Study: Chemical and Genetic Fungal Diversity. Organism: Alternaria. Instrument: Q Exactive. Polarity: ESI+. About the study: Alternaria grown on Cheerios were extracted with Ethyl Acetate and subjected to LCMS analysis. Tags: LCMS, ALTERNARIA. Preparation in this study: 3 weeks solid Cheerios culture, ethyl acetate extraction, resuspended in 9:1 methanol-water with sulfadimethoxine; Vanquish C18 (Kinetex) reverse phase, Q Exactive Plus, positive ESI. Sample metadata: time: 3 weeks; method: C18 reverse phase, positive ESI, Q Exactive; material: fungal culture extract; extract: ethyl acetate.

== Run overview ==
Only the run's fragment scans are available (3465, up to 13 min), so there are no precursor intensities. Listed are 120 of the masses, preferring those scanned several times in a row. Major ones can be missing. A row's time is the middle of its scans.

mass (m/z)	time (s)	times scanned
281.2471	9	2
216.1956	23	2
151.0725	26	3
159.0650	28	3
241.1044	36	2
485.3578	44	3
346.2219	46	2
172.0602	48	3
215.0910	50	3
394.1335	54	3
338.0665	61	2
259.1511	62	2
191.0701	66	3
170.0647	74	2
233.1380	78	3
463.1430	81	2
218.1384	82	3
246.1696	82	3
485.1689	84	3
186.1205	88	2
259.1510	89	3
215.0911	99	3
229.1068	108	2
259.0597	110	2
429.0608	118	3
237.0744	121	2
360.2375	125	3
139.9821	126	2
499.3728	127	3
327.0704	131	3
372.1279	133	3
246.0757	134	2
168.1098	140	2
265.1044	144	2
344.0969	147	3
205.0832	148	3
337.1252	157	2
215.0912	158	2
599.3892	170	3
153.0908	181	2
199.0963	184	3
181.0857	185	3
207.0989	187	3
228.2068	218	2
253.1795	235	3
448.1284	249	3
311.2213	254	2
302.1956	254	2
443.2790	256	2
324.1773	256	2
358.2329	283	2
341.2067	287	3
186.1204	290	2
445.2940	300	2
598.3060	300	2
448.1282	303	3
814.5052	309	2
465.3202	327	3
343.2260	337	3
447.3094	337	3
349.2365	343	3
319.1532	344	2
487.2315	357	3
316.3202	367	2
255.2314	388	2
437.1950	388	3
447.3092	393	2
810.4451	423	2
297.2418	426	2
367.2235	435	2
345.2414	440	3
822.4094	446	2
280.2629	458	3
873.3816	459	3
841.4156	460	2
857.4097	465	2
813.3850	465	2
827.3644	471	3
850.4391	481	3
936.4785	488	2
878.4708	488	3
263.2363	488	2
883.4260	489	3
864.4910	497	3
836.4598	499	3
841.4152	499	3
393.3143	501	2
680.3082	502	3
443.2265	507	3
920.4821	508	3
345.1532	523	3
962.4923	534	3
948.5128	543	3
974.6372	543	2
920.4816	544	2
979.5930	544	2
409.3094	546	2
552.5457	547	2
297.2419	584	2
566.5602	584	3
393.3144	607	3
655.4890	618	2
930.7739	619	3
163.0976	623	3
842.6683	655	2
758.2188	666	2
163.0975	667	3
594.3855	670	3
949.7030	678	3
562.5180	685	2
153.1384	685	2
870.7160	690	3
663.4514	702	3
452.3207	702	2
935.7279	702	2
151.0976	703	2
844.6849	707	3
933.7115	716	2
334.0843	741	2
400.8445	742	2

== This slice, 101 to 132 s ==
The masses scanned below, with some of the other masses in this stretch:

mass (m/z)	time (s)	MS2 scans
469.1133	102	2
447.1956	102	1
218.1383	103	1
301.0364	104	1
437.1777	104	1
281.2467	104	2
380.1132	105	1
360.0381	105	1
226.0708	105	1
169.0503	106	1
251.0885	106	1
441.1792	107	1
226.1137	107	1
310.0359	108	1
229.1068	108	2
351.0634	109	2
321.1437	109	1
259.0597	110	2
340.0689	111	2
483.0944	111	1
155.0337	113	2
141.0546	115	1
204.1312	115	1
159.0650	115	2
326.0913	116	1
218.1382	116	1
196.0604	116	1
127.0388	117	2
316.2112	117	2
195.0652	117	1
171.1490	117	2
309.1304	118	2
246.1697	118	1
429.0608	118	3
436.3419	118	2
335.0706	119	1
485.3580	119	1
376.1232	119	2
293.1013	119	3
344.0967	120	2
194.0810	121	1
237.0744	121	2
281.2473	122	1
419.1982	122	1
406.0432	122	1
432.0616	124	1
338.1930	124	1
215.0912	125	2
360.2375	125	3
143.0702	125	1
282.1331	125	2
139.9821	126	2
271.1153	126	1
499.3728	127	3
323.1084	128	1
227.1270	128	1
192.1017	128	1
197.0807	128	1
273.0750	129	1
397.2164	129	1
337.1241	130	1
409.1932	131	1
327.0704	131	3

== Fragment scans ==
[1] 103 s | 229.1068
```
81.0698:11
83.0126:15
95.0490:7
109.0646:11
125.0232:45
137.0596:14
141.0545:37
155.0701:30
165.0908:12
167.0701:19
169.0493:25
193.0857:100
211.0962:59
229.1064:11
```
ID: Composition C11H17O5+; not identified further. Estimated probability 1.00.
Fragment ions:
  81.0698: C6H9+
  83.0126: C4H3O2+
  95.0490: C6H7O+
  109.0646: C7H9O+
  125.0232: C6H5O3+
  137.0596: C8H9O2+ (C3H8O3 lost)
  141.0545: C7H9O3+ (C4H8O2 lost)
  155.0701: C8H11O3+ (C3H6O2 lost)
  165.0908: C10H13O2+ (CH2O2 + H2O lost)
  167.0701: C9H11O3+ (C2H6O2 lost)
  169.0493: C8H9O4+ (C3H8O lost)
  193.0857: C11H13O3+ (2 H2O lost)
  211.0962: C11H15O4+ (H2O lost)
  229.1064: C11H17O5+ (precursor)

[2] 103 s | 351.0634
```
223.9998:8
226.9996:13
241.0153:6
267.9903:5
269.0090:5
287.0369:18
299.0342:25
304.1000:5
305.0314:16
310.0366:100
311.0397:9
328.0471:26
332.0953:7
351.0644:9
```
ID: Probably not a sample metabolite as such: iron adduct ion, FeC14H19N2O5+. Estimated probability 0.74.

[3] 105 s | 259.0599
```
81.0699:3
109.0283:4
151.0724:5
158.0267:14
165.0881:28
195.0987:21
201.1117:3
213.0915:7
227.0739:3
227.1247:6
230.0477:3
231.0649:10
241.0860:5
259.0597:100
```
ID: Composition C14H11O5+; not identified further. This scan alone may not settle the call.

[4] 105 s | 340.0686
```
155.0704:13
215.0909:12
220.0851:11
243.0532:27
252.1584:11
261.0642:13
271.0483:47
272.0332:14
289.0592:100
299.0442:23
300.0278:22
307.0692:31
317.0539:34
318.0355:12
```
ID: Likely metal adduct ion. Estimated probability 0.53.

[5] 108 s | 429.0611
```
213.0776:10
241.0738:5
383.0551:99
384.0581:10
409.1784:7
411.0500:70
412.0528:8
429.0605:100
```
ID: Losses from the precursor: H2O to 411.0500, CH2O2 to 383.0551. Formula candidates: C18H19Cl2N2O6+ 0.43.

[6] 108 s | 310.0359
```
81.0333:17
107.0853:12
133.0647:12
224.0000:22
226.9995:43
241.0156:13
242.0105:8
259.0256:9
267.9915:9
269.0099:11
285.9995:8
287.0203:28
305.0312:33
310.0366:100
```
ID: Probably not a sample metabolite as such: iron adduct ion, FeC12H16NO5+. Estimated probability 0.75.

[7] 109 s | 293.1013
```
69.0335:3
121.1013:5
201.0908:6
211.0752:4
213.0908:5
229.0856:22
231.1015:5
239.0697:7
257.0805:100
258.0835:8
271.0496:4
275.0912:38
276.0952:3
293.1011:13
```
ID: Formula C15H16O6, ion [M+H]+. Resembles Altenuene (COc1cc(O)c2c(c1)C1=CC(O)C(O)CC1(C)OC2=O) but not peak for peak; possibly an isomer.
Fragment ions:
  69.0335: C4H5O+
  213.0908: C14H13O2+ (CH4O4 lost)
  229.0856: C14H13O3+ (CH2O2 + H2O lost)
  231.1015: C14H15O3+ (CH2O3 lost)
  239.0697: C15H11O3+ (3 H2O lost)
  257.0805: C15H13O4+ (2 H2O lost)
  275.0912: C15H15O5+ (H2O lost)
  293.1011: C15H17O6+ (precursor)

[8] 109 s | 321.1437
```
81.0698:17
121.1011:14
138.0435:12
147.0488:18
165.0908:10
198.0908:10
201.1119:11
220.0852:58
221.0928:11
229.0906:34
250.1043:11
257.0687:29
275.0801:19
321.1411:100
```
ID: Fragments with one fitting formula: 81.0698 C6H9+.

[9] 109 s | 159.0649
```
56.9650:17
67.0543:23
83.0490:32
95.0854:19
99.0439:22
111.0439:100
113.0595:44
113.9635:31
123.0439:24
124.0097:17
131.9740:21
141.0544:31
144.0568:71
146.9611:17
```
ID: Ion C7H11O4+, likely [M+H]+ of C7H10O4; structure open. Estimated probability 0.89.
Fragment ions:
  67.0543: C5H7+ (C2H4O4 lost)
  83.0490: C5H7O+ (C2H4O3 lost)
  99.0439: C5H7O2+ (C2H4O2 lost)
  111.0439: C6H7O2+ (CH4O2 lost)
  113.0595: C6H9O2+ (CH2O2 lost)
  123.0439: C7H7O2+ (2 H2O lost)
  141.0544: C7H9O3+ (H2O lost)

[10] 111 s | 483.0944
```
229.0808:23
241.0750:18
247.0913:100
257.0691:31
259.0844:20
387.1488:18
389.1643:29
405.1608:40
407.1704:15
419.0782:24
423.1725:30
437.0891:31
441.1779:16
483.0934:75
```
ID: Losses from the precursor: CH2O2 to 437.0891, CH2O2 + H2O to 419.0782.

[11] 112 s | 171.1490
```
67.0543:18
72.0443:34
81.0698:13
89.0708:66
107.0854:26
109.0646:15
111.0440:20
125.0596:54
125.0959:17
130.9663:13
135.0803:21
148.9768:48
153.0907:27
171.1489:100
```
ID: Tentative composition C9H19N2O+. Estimated probability 0.59.
Fragment ions:
  67.0543: C5H7+
  72.0443: C3H6NO+ (C6H13N lost)
  81.0698: C6H9+ (C3H10N2O lost)
  89.0708: C3H9N2O+ (C6H10 lost)
  107.0854: C8H11+
  125.0959: C8H13O+ (CH6N2 lost)
  171.1489: C9H19N2O+ (precursor)

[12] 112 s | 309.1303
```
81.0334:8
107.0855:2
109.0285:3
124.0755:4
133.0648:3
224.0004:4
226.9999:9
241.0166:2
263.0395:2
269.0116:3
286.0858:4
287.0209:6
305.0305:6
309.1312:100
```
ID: Composition C14H22NaO6+; not identified further. This scan alone may not settle the call.

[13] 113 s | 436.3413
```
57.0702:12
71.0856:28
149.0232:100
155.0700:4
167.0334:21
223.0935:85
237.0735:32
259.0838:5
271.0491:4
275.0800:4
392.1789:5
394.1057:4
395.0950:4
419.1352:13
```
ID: [M+NH4]+ of C26H42O4; a weak lead is Diisononyl phthalate, CC(C)CCCCCCOC(=O)c1ccccc1C(=O)OCCCCCCC(C)C or something close to it. Estimated probability 0.52.
Structure candidates for C26H42O4 [M+NH4]+, most likely first:
  Diisononyl phthalate, CC(C)CCCCCCOC(=O)c1ccccc1C(=O)OCCCCCCC(C)C (0.47)
  Bis(3,5,5-trimethylhexyl) phthalate, CC(CCOC(=O)c1ccccc1C(=O)OCCC(C)CC(C)(C)C)CC(C)(C)C (0.06)
  bis(3,5,5-trimethylhexyl) benzene-1,4-dicarboxylate, CC(CCOC(=O)c1ccc(C(=O)OCCC(C)CC(C)(C)C)cc1)CC(C)(C)C (0.04)
  bis(3,5,5-trimethylhexyl) benzene-1,3-dicarboxylate, CC(CCOC(=O)c1cccc(C(=O)OCCC(C)CC(C)(C)C)c1)CC(C)(C)C (0.04)
  bis(7-methyloctyl) benzene-1,4-dicarboxylate, CC(C)CCCCCCOC(=O)c1ccc(C(=O)OCCCCCCC(C)C)cc1 (0.03)
  other (0.36)
Fragment ions:
  57.0702: C4H9+
  71.0856: C5H11+
  149.0232: C8H5O3+
  167.0334: C8H7O4+

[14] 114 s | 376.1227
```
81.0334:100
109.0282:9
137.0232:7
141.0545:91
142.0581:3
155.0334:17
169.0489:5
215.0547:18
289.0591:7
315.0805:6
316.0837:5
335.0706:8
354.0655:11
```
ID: Ion C15H22NO10+, likely [M+NH4]+ of C15H18O10; structure open. Estimated probability 0.85.
Fragment ions:
  81.0334: C5H5O+
  109.0282: C6H5O2+
  137.0232: C7H5O3+
  141.0545: C7H9O3+
  155.0334: C7H7O4+
  169.0489: C8H9O4+
  215.0547: C9H11O6+

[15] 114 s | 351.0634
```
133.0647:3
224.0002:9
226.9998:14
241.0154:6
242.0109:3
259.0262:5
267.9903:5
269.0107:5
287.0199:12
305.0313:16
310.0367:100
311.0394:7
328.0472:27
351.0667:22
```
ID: Probably not a sample metabolite as such: iron adduct ion, FeC14H19N2O5+. Estimated probability 0.74.

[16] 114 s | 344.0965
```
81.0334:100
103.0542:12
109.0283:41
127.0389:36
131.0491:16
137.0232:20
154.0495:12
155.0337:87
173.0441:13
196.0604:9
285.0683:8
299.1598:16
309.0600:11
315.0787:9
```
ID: Ion C14H18NO9+, likely [M+NH4]+ of C14H14O9; structure open. This scan alone may not settle the call. Estimated probability 0.83.
Fragment ions:
  81.0334: C5H5O+
  103.0542: C8H7+
  109.0283: C6H5O2+
  127.0389: C6H7O3+
  131.0491: C9H7O+
  137.0232: C7H5O3+
  154.0495: C7H8NO3+
  155.0337: C7H7O4+
  173.0441: C7H9O5+
  196.0604: C9H10NO4+
  309.0600: C14H13O8+ (H2O + NH3 lost)

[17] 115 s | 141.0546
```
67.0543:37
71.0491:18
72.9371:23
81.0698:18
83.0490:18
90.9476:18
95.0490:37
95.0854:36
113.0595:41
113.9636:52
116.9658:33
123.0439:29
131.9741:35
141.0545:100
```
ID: Composition C7H9O3+; not identified further. Possibly formed in the source. Estimated probability 0.93.
Fragment ions:
  67.0543: C5H7+ (C2H2O3 lost)
  71.0491: C4H7O+ (C3H2O2 lost)
  83.0490: C5H7O+ (C2H2O2 lost)
  95.0490: C6H7O+ (CH2O2 lost)
  113.0595: C6H9O2+ (CO lost)
  123.0439: C7H7O2+ (H2O lost)
  141.0545: C7H9O3+ (precursor)

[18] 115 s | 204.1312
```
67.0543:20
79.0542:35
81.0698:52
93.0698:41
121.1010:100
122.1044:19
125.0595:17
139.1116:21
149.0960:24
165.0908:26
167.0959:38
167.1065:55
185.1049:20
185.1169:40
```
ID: Ion C10H19O4+, likely [M+H]+ of C10H18O4; structure open. What was isolated is the M+1 isotope of that ion. Estimated probability 0.85.

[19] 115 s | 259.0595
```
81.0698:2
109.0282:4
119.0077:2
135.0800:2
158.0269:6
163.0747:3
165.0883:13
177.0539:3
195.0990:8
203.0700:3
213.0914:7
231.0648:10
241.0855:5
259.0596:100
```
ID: Composition C14H11O5+; not identified further. This scan alone may not settle the call.

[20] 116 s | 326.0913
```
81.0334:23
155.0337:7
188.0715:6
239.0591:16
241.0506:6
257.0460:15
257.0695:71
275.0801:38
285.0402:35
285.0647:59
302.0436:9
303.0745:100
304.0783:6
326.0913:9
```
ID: Likely metal adduct ion. Estimated probability 0.55.

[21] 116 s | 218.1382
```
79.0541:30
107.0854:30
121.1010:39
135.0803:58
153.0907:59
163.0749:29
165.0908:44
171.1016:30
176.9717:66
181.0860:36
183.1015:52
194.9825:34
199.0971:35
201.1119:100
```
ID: [M+NH4]+ of C10H16O4; a weak lead is Alyxialactone, CC1C(O)CC2C(CO)C(=O)OCC12 or something close to it. Estimated probability 0.51.
Structure candidates for C10H16O4 [M+NH4]+, most likely first:
  Alyxialactone, CC1C(O)CC2C(CO)C(=O)OCC12 (0.15)
  other (0.85)
Fragment ions:
  79.0541: C6H7+
  107.0854: C8H11+
  135.0803: C9H11O+
  153.0907: C9H13O2+
  165.0908: C10H13O2+ (2 H2O + NH3 lost)
  171.1016: C9H15O3+ (CH5NO lost)
  183.1015: C10H15O3+ (H2O + NH3 lost)
  201.1119: C10H17O4+ (NH3 lost)

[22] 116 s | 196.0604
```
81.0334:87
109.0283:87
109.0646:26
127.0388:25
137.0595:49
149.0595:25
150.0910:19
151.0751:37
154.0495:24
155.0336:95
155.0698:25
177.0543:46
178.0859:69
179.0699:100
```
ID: Composition C9H10NO4+; not identified further. Estimated probability 0.97.
Fragment ions:
  81.0334: C5H5O+
  109.0283: C6H5O2+ (C3H5NO2 lost)
  109.0646: C7H9O+ (C2HNO3 lost)
  127.0388: C6H7O3+ (C3H3NO lost)
  137.0595: C8H9O2+ (CHNO2 lost)
  154.0495: C7H8NO3+ (C2H2O lost)
  155.0336: C7H7O4+ (C2H3N lost)

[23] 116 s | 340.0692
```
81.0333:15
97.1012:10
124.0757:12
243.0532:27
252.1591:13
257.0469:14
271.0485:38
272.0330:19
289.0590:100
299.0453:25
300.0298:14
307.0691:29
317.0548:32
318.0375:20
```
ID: Likely metal adduct ion. Estimated probability 0.53.

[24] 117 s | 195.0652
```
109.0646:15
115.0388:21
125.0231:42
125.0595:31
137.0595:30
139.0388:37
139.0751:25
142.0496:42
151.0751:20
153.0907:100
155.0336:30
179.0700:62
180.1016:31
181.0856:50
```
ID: Ion C10H11O4+, likely [M+H]+ of C10H10O4; structure open. Estimated probability 0.79.
Fragment ions:
  109.0646: C7H9O+ (C3H2O3 lost)
  115.0388: C5H7O3+ (C5H4O lost)
  125.0231: C6H5O3+ (C4H6O lost)
  125.0595: C7H9O2+ (C3H2O2 lost)
  137.0595: C8H9O2+ (C2H2O2 lost)
  139.0388: C7H7O3+ (C3H4O lost)
  139.0751: C8H11O2+ (C2O2 lost)
  151.0751: C9H11O2+ (CO2 lost)
  155.0336: C7H7O4+ (C3H4 lost)

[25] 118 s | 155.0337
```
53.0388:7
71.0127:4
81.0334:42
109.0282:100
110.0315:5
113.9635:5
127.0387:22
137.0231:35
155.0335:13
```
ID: Composition C7H7O4+; not identified further. Estimated probability 1.00.
Fragment ions:
  53.0388: C4H5+
  71.0127: C3H3O2+ (C4H4O2 lost)
  81.0334: C5H5O+ (C2H2O3 lost)
  109.0282: C6H5O2+ (CH2O2 lost)
  127.0387: C6H7O3+ (CO lost)
  137.0231: C7H5O3+ (H2O lost)
  155.0335: C7H7O4+ (precursor)

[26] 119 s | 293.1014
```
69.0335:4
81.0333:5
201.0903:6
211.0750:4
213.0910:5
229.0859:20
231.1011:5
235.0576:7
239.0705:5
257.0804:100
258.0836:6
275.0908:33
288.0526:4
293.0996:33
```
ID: C15H16O6, [M+H]+: Altenuene or an isomer (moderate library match). COc1cc(O)c2c(c1)C1=CC(O)C(O)CC1(C)OC2=O.
Fragment ions:
  69.0335: C4H5O+
  201.0903: C13H13O2+ (C2H4O4 lost)
  211.0750: C14H11O2+
  213.0910: C14H13O2+ (CH4O4 lost)
  229.0859: C14H13O3+ (CH2O2 + H2O lost)
  231.1011: C14H15O3+ (CH2O3 lost)
  239.0705: C15H11O3+ (3 H2O lost)
  257.0804: C15H13O4+ (2 H2O lost)
  275.0908: C15H15O5+ (H2O lost)
  293.0996: C15H17O6+ (precursor)

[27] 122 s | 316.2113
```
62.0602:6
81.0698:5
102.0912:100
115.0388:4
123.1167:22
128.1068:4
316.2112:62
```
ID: Ion C16H30NO5+, likely [M+H]+ of C16H29NO5; structure open. Estimated probability 0.92.
Structure candidates for C16H29NO5 [M+H]+, most likely first:
  COC(=O)CCC(=O)OCCN1C(C)(C)CC(O)CC1(C)C (0.11)
  CC1(C)CC(OC(=O)CCCC(=O)O)CC(C)(C)N1CCO (in silico) (0.03)
  COC(=O)CCC(=O)OC1CC(C)(C)N(CCO)C(C)(C)C1 (in silico) (0.03)
  other (0.83)
Fragment ions:
  62.0602: C2H8NO+
  81.0698: C6H9+
  102.0912: C5H12NO+
  123.1167: C9H15+
  316.2112: C16H30NO5+ (precursor)

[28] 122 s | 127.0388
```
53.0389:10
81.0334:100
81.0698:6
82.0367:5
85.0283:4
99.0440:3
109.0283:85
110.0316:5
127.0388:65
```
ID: Composition C6H7O3+; not identified further. Estimated probability 1.00.
Fragment ions:
  53.0389: C4H5+ (C2H2O3 lost)
  81.0334: C5H5O+ (CH2O2 lost)
  85.0283: C4H5O2+ (C2H2O lost)
  109.0283: C6H5O2+ (H2O lost)
  127.0388: C6H7O3+ (precursor)

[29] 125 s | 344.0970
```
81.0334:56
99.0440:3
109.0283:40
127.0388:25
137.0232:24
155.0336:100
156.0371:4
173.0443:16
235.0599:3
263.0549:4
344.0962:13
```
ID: Composition C14H18NO9+; not identified further. Estimated probability 0.98.
Fragment ions:
  81.0334: C5H5O+
  109.0283: C6H5O2+
  127.0388: C6H7O3+
  137.0232: C7H5O3+
  155.0336: C7H7O4+
  173.0443: C7H9O5+
  263.0549: C13H11O6+
  344.0962: C14H18NO9+ (precursor)

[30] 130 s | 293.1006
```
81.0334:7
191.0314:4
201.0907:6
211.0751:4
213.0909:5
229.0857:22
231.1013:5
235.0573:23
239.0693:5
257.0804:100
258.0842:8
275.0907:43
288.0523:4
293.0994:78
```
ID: Tentative: Altenuene (C15H16O6, [M+H]+), COc1cc(O)c2c(c1)C1=CC(O)C(O)CC1(C)OC2=O, or a close isomer.
Fragment ions:
  213.0909: C14H13O2+ (CH4O4 lost)
  229.0857: C14H13O3+ (CH2O2 + H2O lost)
  231.1013: C14H15O3+ (CH2O3 lost)
  239.0693: C15H11O3+ (3 H2O lost)
  257.0804: C15H13O4+ (2 H2O lost)
  275.0907: C15H15O5+ (H2O lost)
  293.0994: C15H17O6+ (precursor)

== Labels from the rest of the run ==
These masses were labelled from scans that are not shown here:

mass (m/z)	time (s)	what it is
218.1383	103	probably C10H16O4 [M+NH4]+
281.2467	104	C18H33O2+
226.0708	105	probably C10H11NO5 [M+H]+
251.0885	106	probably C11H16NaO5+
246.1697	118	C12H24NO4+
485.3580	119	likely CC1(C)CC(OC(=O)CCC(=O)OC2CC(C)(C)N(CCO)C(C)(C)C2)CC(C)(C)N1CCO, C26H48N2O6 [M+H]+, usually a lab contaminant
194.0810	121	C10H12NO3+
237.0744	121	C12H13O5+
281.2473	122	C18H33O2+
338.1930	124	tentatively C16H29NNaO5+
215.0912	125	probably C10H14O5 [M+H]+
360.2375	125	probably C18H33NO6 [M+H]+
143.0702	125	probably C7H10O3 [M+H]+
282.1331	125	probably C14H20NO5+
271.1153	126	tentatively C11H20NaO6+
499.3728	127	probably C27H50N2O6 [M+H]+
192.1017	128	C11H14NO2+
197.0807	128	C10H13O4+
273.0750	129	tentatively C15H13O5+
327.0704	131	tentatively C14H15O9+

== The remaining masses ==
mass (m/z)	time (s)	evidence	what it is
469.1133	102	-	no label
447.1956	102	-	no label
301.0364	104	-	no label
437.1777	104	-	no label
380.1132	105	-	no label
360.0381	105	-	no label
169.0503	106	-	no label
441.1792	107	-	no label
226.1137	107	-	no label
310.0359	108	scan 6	probably an iron adduct ion
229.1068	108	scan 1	C11H17O5+
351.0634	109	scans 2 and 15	probably an iron adduct ion
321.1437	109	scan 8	no label
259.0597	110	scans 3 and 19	probably C14H11O5+
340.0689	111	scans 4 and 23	probably a metal adduct ion
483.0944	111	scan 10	no label
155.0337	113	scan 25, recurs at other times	C7H7O4+ (perhaps background, or a peak's tail)
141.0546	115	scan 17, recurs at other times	C7H9O3+ (perhaps background, or a peak's tail)
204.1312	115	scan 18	perhaps an isotope peak of C10H19O4+
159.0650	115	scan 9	probably C7H10O4 [M+H]+
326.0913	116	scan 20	probably a metal adduct ion
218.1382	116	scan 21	tentatively Alyxialactone or an isomer, C10H16O4 [M+NH4]+
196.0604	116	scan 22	C9H10NO4+
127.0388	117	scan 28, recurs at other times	C6H7O3+ (perhaps background, or a peak's tail)
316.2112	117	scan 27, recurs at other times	probably C16H29NO5 [M+H]+ (perhaps background, or a peak's tail)
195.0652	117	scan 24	probably C10H10O4 [M+H]+
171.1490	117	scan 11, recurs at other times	tentatively C9H19N2O+ (perhaps background, or a peak's tail)
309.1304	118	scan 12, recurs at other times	probably C14H22NaO6+ (perhaps background, or a peak's tail)
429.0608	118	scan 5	no label
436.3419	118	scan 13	tentatively Diisononyl phthalate or an isomer, C26H42O4 [M+NH4]+, usually a lab contaminant
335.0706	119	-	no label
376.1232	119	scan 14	probably C15H18O10 [M+NH4]+
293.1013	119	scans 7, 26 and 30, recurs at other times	tentatively Altenuene or an isomer, C15H16O6 [M+H]+ (perhaps background, or a peak's tail)
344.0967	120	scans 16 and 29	probably C14H14O9 [M+NH4]+
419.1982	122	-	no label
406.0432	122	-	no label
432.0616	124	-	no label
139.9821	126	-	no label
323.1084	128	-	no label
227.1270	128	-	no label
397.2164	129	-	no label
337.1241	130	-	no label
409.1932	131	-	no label